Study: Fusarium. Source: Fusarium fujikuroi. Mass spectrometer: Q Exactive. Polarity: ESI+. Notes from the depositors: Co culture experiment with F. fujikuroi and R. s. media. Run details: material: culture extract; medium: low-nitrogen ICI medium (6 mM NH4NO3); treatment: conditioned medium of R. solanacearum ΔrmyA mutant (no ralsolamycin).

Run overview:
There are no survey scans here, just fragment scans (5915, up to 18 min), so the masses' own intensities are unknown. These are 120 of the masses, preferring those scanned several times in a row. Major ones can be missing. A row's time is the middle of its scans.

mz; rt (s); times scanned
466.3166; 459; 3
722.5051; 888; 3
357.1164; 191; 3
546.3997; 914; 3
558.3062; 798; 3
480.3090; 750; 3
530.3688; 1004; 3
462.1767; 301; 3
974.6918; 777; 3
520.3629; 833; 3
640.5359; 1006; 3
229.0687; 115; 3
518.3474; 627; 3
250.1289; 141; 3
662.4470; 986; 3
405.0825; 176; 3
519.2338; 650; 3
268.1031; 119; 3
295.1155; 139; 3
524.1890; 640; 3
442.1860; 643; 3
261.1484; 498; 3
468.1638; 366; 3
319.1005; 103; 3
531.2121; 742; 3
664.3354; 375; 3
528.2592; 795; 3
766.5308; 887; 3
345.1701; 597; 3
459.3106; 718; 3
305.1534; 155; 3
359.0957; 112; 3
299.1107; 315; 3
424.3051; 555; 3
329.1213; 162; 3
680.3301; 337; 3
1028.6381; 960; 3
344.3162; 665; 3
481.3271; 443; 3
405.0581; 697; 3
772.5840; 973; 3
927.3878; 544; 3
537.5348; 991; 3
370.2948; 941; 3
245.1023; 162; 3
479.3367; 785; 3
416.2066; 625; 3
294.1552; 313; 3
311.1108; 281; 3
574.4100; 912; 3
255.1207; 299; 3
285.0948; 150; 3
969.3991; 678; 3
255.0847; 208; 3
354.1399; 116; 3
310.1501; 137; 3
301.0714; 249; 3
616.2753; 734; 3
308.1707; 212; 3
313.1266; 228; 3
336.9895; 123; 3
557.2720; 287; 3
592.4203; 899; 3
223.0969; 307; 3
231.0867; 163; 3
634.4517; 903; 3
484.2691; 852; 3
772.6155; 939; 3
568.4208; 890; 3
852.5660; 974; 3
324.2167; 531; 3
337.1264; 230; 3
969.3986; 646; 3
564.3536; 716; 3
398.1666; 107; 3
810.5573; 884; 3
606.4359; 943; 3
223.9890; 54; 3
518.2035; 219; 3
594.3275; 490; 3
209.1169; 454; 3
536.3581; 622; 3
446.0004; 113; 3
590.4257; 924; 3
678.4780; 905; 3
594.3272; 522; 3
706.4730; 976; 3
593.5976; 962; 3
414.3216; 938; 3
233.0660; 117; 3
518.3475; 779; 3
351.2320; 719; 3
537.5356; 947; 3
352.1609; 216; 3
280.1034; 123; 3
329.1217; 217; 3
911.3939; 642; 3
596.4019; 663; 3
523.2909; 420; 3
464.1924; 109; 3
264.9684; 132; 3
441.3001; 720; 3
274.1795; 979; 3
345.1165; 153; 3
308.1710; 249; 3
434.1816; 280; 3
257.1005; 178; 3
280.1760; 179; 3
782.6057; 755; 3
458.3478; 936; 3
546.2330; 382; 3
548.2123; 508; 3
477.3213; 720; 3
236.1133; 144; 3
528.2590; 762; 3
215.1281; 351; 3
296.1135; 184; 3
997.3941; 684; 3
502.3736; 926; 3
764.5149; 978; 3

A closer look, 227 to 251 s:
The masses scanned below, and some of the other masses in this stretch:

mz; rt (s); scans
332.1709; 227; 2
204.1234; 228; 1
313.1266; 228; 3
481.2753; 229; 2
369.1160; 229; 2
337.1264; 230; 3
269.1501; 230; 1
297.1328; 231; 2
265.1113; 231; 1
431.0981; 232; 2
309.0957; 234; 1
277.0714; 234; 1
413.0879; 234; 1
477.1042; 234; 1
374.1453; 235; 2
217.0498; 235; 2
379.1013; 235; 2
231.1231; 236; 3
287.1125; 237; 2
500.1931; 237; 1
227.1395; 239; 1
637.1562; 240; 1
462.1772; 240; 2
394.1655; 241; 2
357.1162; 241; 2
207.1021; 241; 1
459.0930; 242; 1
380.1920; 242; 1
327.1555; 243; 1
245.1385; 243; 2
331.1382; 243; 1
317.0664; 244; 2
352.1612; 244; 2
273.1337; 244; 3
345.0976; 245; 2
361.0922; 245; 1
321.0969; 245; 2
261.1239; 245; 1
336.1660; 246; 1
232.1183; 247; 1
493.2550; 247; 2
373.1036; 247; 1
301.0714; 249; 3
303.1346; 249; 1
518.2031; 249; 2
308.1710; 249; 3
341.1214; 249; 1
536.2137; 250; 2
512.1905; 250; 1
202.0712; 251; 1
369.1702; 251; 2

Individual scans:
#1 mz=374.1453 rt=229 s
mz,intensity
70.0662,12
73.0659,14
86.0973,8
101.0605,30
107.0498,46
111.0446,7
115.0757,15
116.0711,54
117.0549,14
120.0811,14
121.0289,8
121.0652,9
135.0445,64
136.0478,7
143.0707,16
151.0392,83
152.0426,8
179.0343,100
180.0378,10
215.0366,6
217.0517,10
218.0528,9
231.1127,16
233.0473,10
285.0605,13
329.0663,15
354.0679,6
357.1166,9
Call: Fragments with one fitting formula: 143.0707 C7H11O3+, 121.0652 C8H9O+, 120.0811 C8H10N+, 117.0549 C5H9O3+, 116.0711 C5H10NO2+, 115.0757 C6H11O2+, 111.0446 C6H7O2+, 107.0498 C7H7O+, 101.0605 C5H9O2+, 86.0973 C5H12N+. No formula scored well. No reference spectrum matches.

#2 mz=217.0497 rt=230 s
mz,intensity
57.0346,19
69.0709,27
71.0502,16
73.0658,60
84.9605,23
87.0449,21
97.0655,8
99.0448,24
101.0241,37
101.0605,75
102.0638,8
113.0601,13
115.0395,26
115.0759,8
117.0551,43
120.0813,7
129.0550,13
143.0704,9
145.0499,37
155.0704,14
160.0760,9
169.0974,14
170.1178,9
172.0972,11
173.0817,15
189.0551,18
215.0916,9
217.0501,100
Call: Composition C12H9O4+; not identified further. This ion alone may not settle the call.

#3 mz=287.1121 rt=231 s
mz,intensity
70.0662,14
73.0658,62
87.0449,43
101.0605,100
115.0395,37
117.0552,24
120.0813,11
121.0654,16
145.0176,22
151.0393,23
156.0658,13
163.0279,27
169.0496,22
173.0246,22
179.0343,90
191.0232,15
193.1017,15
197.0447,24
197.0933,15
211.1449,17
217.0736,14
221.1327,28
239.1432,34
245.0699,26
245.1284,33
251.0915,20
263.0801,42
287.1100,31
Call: Precursor loses 2 H2O to 251.0915. Fragments with one fitting formula: 121.0654 C8H9O+, 120.0813 C8H10N+, 117.0552 C5H9O3+, 115.0395 C5H7O3+, 101.0605 C5H9O2+, 87.0449 C4H7O2+. No formula scored well. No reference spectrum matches.

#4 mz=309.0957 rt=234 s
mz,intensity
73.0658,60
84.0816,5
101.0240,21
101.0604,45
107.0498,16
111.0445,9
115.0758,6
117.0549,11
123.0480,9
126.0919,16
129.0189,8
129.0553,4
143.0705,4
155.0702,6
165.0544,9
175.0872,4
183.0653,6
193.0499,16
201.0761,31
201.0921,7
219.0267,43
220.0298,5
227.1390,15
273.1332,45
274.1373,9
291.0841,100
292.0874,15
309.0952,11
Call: Tentative composition C13H18NaO7+. This ion alone may not settle the call.
Peaks: 309.0952: precursor; 291.0841: C13H16NaO6+ (H2O lost); 219.0267: C9H8NaO5+ (C4H10O2 lost); 201.0761: C9H13O5+ (C4H5NaO2 lost); 193.0499: C10H9O4+; 183.0653: C9H11O4+ (C4H7NaO3 lost); 165.0544: C9H9O3+ (C4H9NaO4 lost); 155.0702: C8H11O3+ (C5H7NaO4 lost); 143.0705: C7H11O3+ (C6H7NaO4 lost); 129.0553: C6H9O3+ (C7H9NaO4 lost); 129.0189: C5H5O4+ (C8H13NaO3 lost); 117.0549: C5H9O3+ (C8H9NaO4 lost); 115.0758: C6H11O2+ (C7H7NaO5 lost); 111.0445: C6H7O2+ (C7H11NaO5 lost); 107.0498: C7H7O+; 101.0604: C5H9O2+; 101.0240: C4H5O3+; 73.0658: C4H9O+

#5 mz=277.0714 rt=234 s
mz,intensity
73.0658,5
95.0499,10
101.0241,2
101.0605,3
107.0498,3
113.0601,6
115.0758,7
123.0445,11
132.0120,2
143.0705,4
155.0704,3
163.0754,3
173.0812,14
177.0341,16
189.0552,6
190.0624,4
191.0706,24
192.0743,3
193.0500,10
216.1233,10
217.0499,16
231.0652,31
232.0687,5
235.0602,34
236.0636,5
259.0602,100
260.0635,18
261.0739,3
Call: Likely formula C14H12O6 ([M+H]+, ion C14H13O6+).
Peaks: 259.0602: C14H11O5+ (H2O lost); 235.0602: C12H11O5+ (C2H2O lost); 231.0652: C13H11O4+ (CH2O2 lost); 217.0499: C12H9O4+ (C2H4O2 lost); 193.0500: C10H9O4+ (C4H4O2 lost); 191.0706: C11H11O3+ (C3H2O3 lost); 189.0552: C11H9O3+ (C3H4O3 lost); 123.0445: C7H7O2+ (C7H6O4 lost); 113.0601: C6H9O2+ (C8H4O4 lost); 95.0499: C6H7O+ (C8H6O5 lost)

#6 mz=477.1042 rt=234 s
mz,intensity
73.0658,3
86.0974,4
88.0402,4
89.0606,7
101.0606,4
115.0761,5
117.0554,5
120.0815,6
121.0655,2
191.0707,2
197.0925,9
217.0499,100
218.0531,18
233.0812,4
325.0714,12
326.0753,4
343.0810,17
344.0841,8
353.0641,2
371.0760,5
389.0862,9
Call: Fragments with one fitting formula: 120.0815 C8H10N+, 117.0554 C5H9O3+, 89.0606 C4H9O2+. No formula scored well. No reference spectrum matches.

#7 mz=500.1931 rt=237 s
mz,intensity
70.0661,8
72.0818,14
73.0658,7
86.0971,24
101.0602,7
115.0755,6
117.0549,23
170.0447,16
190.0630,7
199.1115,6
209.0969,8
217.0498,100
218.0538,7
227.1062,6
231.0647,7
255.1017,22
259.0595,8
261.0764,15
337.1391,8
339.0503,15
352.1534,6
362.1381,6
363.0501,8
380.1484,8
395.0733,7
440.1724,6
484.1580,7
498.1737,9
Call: Fragments with one fitting formula: 117.0549 C5H9O3+, 115.0755 C6H11O2+, 101.0602 C5H9O2+, 86.0971 C5H12N+, 70.0661 C4H8N+. Commonly read as 86.0971 (leucine or isoleucine immonium), though other structures fit. Candidate ion formulas, none certain: C26H30NO9+ 0.10. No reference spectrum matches.

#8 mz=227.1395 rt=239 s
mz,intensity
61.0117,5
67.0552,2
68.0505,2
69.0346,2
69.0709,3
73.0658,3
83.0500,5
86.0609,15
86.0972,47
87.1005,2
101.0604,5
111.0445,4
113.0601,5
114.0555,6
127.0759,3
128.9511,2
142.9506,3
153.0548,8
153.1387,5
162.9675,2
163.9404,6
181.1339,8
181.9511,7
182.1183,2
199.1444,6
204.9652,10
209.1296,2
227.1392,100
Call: Likely formula C11H18N2O3 ([M+H]+, ion C11H19N2O3+). Likely class: Carboxylic acids and derivatives.
Candidates for C11H18N2O3 [M+H]+, with the chance of each: 10% CCC(C)C1NC(=O)C2C(O)CCN2C1=O; 3% CCC(C)C1NC(=O)C2CCC(O)N2C1=O; 87% something else
Peaks: 227.1392: precursor; 209.1296: C11H17N2O2+ (H2O lost); 199.1444: C10H19N2O2+ (CO lost); 182.1183: C10H16NO2+ (CH3NO lost); 181.1339: C10H17N2O+ (CH2O2 lost); 153.1387: C9H17N2+ (C2H2O3 lost); 153.0548: C8H9O3+ (C3H10N2 lost); 127.0759: C7H11O2+ (C4H8N2O lost); 114.0555: C5H8NO2+ (C6H11NO lost); 113.0601: C6H9O2+ (C5H10N2O lost); 111.0445: C6H7O2+ (C5H12N2O lost); 101.0604: C5H9O2+ (C6H10N2O lost); 86.0972: C5H12N+ (C6H7NO3 lost); 86.0609: C4H8NO+ (C7H11NO2 lost); 83.0500: C5H7O+ (C6H12N2O2 lost); 73.0658: C4H9O+ (C7H10N2O2 lost); 69.0709: C5H9+ (C6H10N2O3 lost); 69.0346: C4H5O+ (C7H14N2O2 lost); 68.0505: C4H6N+ (C7H13NO3 lost); 67.0552: C5H7+ (C6H12N2O3 lost)

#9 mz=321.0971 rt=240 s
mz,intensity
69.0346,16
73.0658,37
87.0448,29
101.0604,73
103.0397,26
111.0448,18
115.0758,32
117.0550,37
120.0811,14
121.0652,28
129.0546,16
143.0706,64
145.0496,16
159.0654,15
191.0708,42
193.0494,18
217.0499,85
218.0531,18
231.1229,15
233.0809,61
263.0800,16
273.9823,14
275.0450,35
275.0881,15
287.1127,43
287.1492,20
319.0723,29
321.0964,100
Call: Level 4: C16H16O7 | [M+H]+.
Peaks: 321.0964: precursor; 233.0809: C13H13O4+ (C3H4O3 lost); 217.0499: C12H9O4+ (C4H8O3 lost); 193.0494: C10H9O4+ (C6H8O3 lost); 191.0708: C11H11O3+ (C5H6O4 lost); 159.0654: C7H11O4+ (C9H6O3 lost); 145.0496: C6H9O4+ (C10H8O3 lost); 143.0706: C7H11O3+ (C9H6O4 lost); 129.0546: C6H9O3+ (C10H8O4 lost); 121.0652: C8H9O+; 117.0550: C5H9O3+; 115.0758: C6H11O2+; 111.0448: C6H7O2+; 103.0397: C4H7O3+; 101.0604: C5H9O2+; 87.0448: C4H7O2+; 73.0658: C4H9O+; 69.0346: C4H5O+

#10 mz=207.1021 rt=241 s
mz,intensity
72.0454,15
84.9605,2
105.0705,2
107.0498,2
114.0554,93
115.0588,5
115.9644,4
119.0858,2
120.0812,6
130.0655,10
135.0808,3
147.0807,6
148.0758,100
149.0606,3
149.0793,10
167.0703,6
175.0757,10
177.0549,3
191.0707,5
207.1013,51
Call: Tentative composition C12H15O3+. This spectrum alone may not be enough to confirm it. Much of the strong signal is not assigned to this ion.

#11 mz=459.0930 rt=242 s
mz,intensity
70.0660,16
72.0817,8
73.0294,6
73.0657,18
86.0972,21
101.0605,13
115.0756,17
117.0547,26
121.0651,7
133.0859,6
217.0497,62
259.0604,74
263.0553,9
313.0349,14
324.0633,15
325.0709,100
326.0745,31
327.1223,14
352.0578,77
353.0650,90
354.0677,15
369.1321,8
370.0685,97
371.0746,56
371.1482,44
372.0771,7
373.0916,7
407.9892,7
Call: Fragments with one fitting formula: 121.0651 C8H9O+, 117.0547 C5H9O3+, 115.0756 C6H11O2+, 101.0605 C5H9O2+, 86.0972 C5H12N+, 73.0657 C4H9O+, 73.0294 C3H5O2+, 72.0817 C4H10N+, 70.0660 C4H8N+. Commonly read as 86.0972 (leucine or isoleucine immonium), 70.0660 (proline immonium), though other structures fit. No formula scored well. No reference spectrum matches.

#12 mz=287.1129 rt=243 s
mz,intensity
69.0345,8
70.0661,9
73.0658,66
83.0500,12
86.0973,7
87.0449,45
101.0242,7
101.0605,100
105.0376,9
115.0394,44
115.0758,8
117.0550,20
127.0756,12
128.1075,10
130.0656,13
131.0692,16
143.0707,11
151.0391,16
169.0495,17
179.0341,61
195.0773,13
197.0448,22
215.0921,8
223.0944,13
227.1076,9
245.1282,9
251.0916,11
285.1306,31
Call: Tentative composition C13H19O7+. A better scan would help confirm this.
Peaks: 251.0916: C13H15O5+ (2 H2O lost); 215.0921: C10H15O5+ (C3H4O2 lost); 197.0448: C9H9O5+ (C4H10O2 lost); 169.0495: C8H9O4+ (C5H10O3 lost); 151.0391: C8H7O3+ (C5H12O4 lost); 143.0707: C7H11O3+ (C6H8O4 lost); 127.0756: C7H11O2+ (C6H8O5 lost); 117.0550: C5H9O3+ (C8H10O4 lost); 115.0758: C6H11O2+ (C7H8O5 lost); 115.0394: C5H7O3+ (C8H12O4 lost); 101.0605: C5H9O2+ (C8H10O5 lost); 101.0242: C4H5O3+ (C9H14O4 lost); 87.0449: C4H7O2+; 83.0500: C5H7O+; 73.0658: C4H9O+; 69.0345: C4H5O+

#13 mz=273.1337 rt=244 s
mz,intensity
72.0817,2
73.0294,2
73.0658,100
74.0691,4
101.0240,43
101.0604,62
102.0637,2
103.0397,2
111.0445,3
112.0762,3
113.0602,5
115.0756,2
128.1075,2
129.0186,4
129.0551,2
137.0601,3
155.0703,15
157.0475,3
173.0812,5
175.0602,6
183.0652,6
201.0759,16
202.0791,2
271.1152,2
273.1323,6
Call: Fragments with one fitting formula: 101.0604 C5H9O2+, 101.0240 C4H5O3+. No formula scored well. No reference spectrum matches.

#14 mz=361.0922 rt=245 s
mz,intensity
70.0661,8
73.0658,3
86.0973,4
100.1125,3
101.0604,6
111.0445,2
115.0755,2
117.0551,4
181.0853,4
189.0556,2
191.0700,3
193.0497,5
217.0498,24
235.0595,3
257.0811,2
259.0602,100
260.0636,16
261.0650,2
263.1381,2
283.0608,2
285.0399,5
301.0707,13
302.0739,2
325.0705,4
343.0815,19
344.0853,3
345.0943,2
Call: Likely formula C18H16O8 ([M+H]+, ion C18H17O8+).
Peaks: 343.0815: C18H15O7+ (H2O lost); 325.0705: C18H13O6+ (2 H2O lost); 301.0707: C16H13O6+ (C2H4O2 lost); 285.0399: C15H9O6+ (C3H8O2 lost); 259.0602: C14H11O5+ (C4H6O3 lost); 217.0498: C12H9O4+ (C6H8O4 lost); 193.0497: C10H9O4+ (C8H8O4 lost); 101.0604: C5H9O2+

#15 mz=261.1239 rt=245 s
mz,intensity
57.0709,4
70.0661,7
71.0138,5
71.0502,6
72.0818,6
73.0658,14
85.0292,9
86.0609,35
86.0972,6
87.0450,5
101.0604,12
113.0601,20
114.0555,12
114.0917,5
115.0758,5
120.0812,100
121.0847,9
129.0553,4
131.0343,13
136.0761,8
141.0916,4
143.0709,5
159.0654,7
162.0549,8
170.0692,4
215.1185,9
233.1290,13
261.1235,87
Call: Likely formula C14H16N2O3 ([M+H]+, ion C14H17N2O3+). Likely class: Carboxylic acids and derivatives.
Candidates for C14H16N2O3 [M+H]+, with the chance of each: 21% cyclo(Phe-4-Hyp), O=C1C(Cc2ccccc2)N=C(O)C2CC(O)CN12; 16% cyclo(-L-Phe-D-6-Hyp), O=C1C(Cc2ccccc2)N=C(O)C2(O)CCCN12; 63% something else
Peaks: 261.1235: precursor; 233.1290: C13H17N2O2+ (CO lost); 215.1185: C13H15N2O+ (CH2O2 lost); 162.0549: C9H8NO2+ (C5H9NO lost); 143.0709: C7H11O3+ (C7H6N2 lost); 141.0916: C8H13O2+ (C6H4N2O lost); 136.0761: C8H10NO+ (C6H7NO2 lost); 120.0812: C8H10N+ (C6H7NO3 lost); 115.0758: C6H11O2+ (C8H6N2O lost); 114.0917: C6H12NO+ (C8H5NO2 lost); 114.0555: C5H8NO2+ (C9H9NO lost); 113.0601: C6H9O2+ (C8H8N2O lost); 101.0604: C5H9O2+ (C9H8N2O lost); 87.0450: C4H7O2+ (C10H10N2O lost); 86.0972: C5H12N+ (C9H5NO3 lost); 86.0609: C4H8NO+ (C10H9NO2 lost); 85.0292: C4H5O2+ (C10H12N2O lost); 73.0658: C4H9O+ (C10H8N2O2 lost); 72.0818: C4H10N+ (C10H7NO3 lost); 71.0502: C4H7O+ (C10H10N2O2 lost); 71.0138: C3H3O2+ (C11H14N2O lost); 70.0661: C4H8N+ (C10H9NO3 lost); 57.0709: C4H9+

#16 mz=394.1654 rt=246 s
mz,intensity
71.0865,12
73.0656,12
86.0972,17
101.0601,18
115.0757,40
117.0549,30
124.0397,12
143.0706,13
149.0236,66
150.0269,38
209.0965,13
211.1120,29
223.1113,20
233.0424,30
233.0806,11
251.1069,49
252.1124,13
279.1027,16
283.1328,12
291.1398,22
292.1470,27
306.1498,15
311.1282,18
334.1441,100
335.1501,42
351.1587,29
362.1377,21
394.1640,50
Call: Fragments with one fitting formula: 143.0706 C7H11O3+, 124.0397 C6H6NO2+, 117.0549 C5H9O3+, 115.0757 C6H11O2+, 101.0601 C5H9O2+, 86.0972 C5H12N+, 73.0656 C4H9O+, 71.0865 C5H11+. Commonly read as 86.0972 (leucine or isoleucine immonium), though other structures fit. No formula scored well. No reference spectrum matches.

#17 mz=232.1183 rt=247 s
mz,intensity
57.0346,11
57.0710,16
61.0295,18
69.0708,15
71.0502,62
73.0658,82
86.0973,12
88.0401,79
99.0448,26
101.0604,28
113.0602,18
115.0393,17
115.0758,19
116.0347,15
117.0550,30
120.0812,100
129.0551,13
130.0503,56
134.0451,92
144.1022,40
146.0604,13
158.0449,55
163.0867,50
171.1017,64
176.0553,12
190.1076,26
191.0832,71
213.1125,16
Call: Likely formula C10H17NO5 ([M+H]+, ion C10H18NO5+). Likely class: Carboxylic acids and derivatives.
Peaks: 190.1076: C8H16NO4+ (C2H2O lost); 176.0553: C6H10NO5+ (C4H8 lost); 171.1017: C9H15O3+ (CH3NO2 lost); 158.0449: C6H8NO4+ (C4H10O lost); 146.0604: C9H8NO+; 144.1022: C7H14NO2+ (C3H4O3 lost); 134.0451: C4H8NO4+ (C6H10O lost); 130.0503: C5H8NO3+ (C5H10O2 lost); 129.0551: C6H9O3+ (C4H9NO2 lost); 120.0812: C8H10N+; 117.0550: C5H9O3+ (C5H9NO2 lost); 116.0347: C4H6NO3+ (C6H12O2 lost); 115.0758: C6H11O2+ (C4H7NO3 lost); 115.0393: C5H7O3+ (C5H11NO2 lost); 113.0602: C6H9O2+ (C4H9NO3 lost); 101.0604: C5H9O2+ (C5H9NO3 lost); 99.0448: C5H7O2+ (C5H11NO3 lost); 88.0401: C3H6NO2+ (C7H12O3 lost); 86.0973: C5H12N+ (C5H6O5 lost); 73.0658: C4H9O+ (C6H9NO4 lost); 71.0502: C4H7O+ (C6H11NO4 lost); 69.0708: C5H9+ (C5H9NO5 lost); 61.0295: C2H5O2+ (C8H13NO3 lost); 57.0710: C4H9+ (C6H9NO5 lost); 57.0346: C3H5O+ (C7H13NO4 lost)

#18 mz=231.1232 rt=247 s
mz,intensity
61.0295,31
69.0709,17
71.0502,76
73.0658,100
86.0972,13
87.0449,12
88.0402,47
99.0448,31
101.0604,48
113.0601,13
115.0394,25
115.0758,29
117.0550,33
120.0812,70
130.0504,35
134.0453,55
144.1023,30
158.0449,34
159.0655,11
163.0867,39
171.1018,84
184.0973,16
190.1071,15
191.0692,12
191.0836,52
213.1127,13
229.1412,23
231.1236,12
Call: Precursor loses H2O to 213.1127, C2H4O2 to 171.1018, C6H10O5 to 69.0709. Fragments with one fitting formula: 120.0812 C8H10N+, 117.0550 C5H9O3+, 115.0758 C6H11O2+, 115.0394 C5H7O3+, 113.0601 C6H9O2+, 101.0604 C5H9O2+, 99.0448 C5H7O2+, 87.0449 C4H7O2+, 86.0972 C5H12N+. Commonly read as 120.0812 (phenylalanine immonium), though other structures fit. No formula scored well. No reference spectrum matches.

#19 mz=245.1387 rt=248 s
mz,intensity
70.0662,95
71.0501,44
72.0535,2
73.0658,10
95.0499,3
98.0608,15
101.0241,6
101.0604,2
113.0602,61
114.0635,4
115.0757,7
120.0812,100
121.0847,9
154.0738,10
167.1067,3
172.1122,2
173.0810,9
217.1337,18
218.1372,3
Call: Fragments with one fitting formula: 120.0812 C8H10N+, 115.0757 C6H11O2+, 113.0602 C6H9O2+, 101.0241 C4H5O3+, 98.0608 C5H8NO+. Commonly read as 120.0812 (phenylalanine immonium), though other structures fit. No formula scored well. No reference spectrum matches.

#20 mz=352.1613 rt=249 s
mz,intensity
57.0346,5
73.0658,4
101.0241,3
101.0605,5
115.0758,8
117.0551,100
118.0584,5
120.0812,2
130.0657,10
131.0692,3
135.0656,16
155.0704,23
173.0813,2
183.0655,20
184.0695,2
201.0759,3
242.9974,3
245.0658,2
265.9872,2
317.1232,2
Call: Fragments with one fitting formula: 130.0657 C9H8N+, 117.0551 C5H9O3+, 115.0758 C6H11O2+, 101.0605 C5H9O2+. Candidate ion formulas, none certain: C14H26NO9+ 0.12. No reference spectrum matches.

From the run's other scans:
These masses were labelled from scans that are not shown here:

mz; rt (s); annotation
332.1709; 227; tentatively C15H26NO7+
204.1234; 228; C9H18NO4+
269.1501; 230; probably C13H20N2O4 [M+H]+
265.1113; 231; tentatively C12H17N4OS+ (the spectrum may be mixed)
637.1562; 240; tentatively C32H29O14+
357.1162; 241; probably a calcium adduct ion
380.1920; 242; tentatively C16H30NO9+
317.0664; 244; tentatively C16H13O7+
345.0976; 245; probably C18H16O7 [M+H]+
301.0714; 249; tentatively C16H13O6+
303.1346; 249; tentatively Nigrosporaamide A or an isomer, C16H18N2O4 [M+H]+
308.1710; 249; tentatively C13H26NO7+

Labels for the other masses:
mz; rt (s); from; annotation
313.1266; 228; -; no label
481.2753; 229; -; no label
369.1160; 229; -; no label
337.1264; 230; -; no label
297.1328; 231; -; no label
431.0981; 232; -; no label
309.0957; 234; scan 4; tentatively C13H18NaO7+
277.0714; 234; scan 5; probably C14H12O6 [M+H]+
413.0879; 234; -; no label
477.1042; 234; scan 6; no label
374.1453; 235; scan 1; no label
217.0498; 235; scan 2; probably C12H9O4+
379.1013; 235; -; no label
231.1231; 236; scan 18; no label
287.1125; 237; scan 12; tentatively C13H19O7+
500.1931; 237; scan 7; no label
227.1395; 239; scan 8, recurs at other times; probably C11H18N2O3 [M+H]+ (perhaps background, or a peak's tail)
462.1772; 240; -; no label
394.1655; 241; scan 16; no label
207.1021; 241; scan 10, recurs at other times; tentatively C12H15O3+ (the spectrum may be mixed) (perhaps background, or a peak's tail)
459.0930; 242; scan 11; no label
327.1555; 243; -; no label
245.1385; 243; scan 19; no label
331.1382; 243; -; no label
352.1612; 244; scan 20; no label
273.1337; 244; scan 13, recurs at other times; no label (perhaps background, or a peak's tail)
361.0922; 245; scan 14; probably C18H16O8 [M+H]+
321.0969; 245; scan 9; probably C16H16O7 [M+H]+
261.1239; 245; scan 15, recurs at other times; probably C14H16N2O3 [M+H]+ (perhaps background, or a peak's tail)
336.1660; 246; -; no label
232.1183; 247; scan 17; probably C10H17NO5 [M+H]+
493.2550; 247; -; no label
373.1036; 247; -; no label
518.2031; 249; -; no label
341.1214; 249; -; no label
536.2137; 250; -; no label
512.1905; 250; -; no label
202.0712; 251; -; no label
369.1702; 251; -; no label